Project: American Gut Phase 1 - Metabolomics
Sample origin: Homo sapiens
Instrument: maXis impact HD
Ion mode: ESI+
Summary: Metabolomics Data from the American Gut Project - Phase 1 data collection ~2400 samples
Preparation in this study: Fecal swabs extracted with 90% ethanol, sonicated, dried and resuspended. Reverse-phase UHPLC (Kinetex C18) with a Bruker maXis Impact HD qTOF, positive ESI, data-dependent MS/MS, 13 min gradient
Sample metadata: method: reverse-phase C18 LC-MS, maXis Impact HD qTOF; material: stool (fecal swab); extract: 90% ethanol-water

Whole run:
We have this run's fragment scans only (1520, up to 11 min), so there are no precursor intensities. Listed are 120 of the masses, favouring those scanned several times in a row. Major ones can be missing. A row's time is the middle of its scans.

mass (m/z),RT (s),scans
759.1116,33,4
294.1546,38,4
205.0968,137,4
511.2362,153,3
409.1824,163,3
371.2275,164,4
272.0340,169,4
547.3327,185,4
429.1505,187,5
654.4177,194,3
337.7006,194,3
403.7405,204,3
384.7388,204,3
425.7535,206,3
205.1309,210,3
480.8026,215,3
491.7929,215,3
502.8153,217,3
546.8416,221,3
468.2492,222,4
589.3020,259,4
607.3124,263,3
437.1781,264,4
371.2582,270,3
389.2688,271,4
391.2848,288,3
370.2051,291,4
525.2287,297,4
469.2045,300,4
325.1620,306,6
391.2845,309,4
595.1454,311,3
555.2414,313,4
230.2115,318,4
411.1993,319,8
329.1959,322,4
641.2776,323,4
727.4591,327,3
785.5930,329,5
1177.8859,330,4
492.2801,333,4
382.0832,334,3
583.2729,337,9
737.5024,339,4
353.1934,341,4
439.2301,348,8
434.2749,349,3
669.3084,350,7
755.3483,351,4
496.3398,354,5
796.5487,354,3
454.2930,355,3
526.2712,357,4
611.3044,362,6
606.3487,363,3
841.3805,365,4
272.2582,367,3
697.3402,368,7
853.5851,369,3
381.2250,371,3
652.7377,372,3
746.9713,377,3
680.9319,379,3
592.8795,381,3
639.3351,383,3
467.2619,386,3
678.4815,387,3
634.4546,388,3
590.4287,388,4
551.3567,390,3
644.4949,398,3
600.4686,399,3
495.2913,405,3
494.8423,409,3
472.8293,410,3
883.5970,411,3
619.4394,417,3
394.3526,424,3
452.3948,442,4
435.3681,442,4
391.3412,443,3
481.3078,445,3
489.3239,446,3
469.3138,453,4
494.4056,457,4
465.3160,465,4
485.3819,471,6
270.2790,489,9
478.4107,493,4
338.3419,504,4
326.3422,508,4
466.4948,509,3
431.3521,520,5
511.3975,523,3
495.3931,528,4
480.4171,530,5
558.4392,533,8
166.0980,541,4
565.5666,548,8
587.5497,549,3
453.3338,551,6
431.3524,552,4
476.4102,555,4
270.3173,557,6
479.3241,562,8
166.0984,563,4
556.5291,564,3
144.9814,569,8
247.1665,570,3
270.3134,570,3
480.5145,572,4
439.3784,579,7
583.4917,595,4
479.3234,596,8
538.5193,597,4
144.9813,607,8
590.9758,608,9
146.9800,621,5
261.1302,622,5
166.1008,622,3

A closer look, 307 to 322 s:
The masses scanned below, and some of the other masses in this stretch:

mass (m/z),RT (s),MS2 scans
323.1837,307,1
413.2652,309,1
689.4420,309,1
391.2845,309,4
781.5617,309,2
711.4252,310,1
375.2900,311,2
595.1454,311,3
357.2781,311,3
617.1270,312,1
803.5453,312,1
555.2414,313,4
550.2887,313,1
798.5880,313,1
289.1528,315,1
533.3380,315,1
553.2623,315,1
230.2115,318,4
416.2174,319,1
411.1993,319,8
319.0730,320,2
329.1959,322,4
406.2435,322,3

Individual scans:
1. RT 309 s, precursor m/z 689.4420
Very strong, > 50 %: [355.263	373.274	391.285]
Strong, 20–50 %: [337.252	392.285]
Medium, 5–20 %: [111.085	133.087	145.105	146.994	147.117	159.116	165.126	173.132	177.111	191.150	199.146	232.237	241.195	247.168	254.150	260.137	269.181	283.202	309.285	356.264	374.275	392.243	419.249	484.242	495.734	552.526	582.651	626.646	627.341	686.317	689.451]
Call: Small ions: 173.132 C13H17+, 159.116 C12H15+, 147.117 C11H15+.

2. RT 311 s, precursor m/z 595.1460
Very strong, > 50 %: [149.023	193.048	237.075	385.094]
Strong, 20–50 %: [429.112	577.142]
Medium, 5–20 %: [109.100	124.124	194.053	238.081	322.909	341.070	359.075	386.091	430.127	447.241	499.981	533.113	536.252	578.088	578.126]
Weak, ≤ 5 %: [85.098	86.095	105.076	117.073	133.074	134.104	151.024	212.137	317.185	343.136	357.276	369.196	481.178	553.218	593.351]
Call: C30H27O13+; most likely C30H26O13 as [M+H]+. No structure assigned. This scan alone may not settle the call.
Assigned peaks:
149.023 C8H5O3+
151.024 C4H7O6+
193.048 C10H9O4+
237.075 C12H13O5+
341.070 C11H17O12+
359.075 C18H15O8+
386.091 C27H14O3+•
429.112 C29H17O4+
Ranked candidates for C30H26O13 [M+H]+:
O=C(O)c1ccc(C(=O)OCCOC(=O)c2ccc(C(=O)OCCOC(=O)c3ccc(C(=O)OCCO)cc3)cc2)cc1 0.31
O=C(O)c1ccc(C(=O)OCCOCCOCCOC(=O)c2ccc(C(=O)OC(=O)c3cccc(C(=O)O)c3)cc2)cc1 0.08
none of these 0.61

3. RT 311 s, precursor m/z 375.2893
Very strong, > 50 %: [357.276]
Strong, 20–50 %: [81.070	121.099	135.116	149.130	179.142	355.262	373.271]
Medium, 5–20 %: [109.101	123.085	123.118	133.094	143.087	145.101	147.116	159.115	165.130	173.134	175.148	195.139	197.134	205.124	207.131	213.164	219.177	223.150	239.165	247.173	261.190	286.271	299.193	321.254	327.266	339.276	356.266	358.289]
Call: Composition C24H39O3+; not identified further.

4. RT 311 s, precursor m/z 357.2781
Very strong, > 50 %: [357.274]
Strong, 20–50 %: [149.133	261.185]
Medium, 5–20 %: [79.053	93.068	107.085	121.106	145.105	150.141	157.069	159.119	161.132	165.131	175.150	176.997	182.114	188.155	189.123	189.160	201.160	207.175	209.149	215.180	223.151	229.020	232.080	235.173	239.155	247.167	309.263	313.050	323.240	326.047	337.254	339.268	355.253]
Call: Small ions: 161.132 C12H17+, 149.133 C11H17+, 107.085 C8H11+.

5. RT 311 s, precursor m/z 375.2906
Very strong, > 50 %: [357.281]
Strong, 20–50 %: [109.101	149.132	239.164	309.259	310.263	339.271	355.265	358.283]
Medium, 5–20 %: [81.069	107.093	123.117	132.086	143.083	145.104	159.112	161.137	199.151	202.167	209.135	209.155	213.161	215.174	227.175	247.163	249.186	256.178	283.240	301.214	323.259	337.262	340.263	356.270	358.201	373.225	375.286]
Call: Ion formula probably C24H39O3+.

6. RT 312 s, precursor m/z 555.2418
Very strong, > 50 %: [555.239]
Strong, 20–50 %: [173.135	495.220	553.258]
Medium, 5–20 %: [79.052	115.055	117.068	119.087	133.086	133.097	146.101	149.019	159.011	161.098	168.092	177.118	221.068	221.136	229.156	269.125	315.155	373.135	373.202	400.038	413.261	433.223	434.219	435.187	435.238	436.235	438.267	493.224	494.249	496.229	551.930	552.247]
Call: Ion formula probably C25H40NaO12+. This scan alone may not settle the call.

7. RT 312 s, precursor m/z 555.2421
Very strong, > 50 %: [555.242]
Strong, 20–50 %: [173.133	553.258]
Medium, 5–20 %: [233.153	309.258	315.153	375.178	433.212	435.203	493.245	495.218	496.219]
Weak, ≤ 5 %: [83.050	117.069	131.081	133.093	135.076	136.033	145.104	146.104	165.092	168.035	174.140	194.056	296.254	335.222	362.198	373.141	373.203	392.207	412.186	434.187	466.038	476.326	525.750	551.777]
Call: Ion formula probably C25H40NaO12+. This scan alone may not settle the call.

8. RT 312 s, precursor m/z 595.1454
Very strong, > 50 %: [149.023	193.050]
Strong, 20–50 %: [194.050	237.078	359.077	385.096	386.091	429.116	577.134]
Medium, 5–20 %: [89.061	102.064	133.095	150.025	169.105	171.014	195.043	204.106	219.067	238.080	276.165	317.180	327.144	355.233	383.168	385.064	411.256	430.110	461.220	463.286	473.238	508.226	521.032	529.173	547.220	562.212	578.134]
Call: Composition C30H27O13+; not identified further. This scan alone may not settle the call.

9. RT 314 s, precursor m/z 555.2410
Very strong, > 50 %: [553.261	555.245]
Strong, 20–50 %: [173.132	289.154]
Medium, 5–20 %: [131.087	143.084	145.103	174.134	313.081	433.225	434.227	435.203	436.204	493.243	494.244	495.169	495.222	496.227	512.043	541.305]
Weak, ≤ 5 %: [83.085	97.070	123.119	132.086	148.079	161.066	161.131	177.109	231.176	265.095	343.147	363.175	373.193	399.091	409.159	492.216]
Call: Small ions: 173.132 C13H17+, 83.085 C6H11+.

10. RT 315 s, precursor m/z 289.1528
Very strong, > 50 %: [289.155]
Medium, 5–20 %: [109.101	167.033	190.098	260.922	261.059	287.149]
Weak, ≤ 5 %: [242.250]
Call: Composition C12H27NaO4P+; not identified further. Another ion of the same compound would help confirm this.

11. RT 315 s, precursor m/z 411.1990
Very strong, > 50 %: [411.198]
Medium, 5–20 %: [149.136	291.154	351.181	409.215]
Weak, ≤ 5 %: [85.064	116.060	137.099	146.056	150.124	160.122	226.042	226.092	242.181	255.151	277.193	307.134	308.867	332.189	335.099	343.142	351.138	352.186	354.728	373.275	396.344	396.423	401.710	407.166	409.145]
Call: Ion formula probably C19H32NaO8+.

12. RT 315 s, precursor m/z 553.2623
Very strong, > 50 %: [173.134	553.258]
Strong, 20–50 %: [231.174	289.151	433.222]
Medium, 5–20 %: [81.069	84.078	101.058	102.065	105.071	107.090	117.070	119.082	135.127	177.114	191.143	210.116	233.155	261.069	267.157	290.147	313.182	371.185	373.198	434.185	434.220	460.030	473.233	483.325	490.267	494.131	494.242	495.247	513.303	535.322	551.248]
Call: Ion formula probably C26H42NaO11+. This scan alone may not settle the call.

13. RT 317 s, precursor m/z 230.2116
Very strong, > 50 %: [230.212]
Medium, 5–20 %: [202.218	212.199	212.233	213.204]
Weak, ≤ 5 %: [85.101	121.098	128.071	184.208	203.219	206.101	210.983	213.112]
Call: Ion formula probably C13H28NO2+.

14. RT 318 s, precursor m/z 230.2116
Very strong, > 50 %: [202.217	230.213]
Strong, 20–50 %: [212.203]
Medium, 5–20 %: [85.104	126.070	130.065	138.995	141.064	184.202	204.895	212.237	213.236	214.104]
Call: Composition C13H28NO2+; not identified further. This scan alone may not settle the call.

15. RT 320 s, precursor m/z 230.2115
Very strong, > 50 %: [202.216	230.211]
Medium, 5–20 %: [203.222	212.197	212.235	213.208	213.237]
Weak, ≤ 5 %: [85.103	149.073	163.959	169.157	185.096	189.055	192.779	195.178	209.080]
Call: C13H28NO2+; most likely C13H27NO2 as [M+H]+. No structure assigned. This scan alone may not settle the call.
Assigned peaks:
202.216 C12H28NO+ loss of CO
230.211 C13H28NO2+ (precursor)

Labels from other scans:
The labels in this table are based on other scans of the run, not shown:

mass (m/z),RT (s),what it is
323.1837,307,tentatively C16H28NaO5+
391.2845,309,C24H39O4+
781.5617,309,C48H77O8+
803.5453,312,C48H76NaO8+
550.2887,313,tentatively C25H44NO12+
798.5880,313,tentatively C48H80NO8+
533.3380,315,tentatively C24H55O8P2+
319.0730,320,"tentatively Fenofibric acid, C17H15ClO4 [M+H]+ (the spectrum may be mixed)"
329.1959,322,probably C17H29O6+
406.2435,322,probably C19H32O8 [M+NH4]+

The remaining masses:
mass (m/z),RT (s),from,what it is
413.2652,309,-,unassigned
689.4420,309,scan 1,unassigned
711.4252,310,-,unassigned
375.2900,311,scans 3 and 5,probably C24H39O3+
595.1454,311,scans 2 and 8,probably C30H26O13 [M+H]+
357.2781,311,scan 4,unassigned
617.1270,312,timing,probably [M+Na]+ of the molecule that gives 595.1454 (C30H26O13)
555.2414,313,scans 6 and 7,tentatively C25H40NaO12+
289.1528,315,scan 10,probably C12H27NaO4P+
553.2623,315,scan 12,tentatively C26H42NaO11+
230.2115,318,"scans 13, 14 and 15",probably C13H27NO2 [M+H]+
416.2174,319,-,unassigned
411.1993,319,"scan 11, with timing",probably [M+Na]+ of the molecule that gives 406.2435 (C19H32O8)

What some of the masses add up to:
- At 311 s, 2 masses probably come from one molecule, C30H26O13: 595.1454 [M+H]+ and 617.1270 [M+Na]+.
- At 322 s, 2 masses probably come from one molecule, C19H32O8: 406.2435 [M+NH4]+ and 411.1993 [M+Na]+.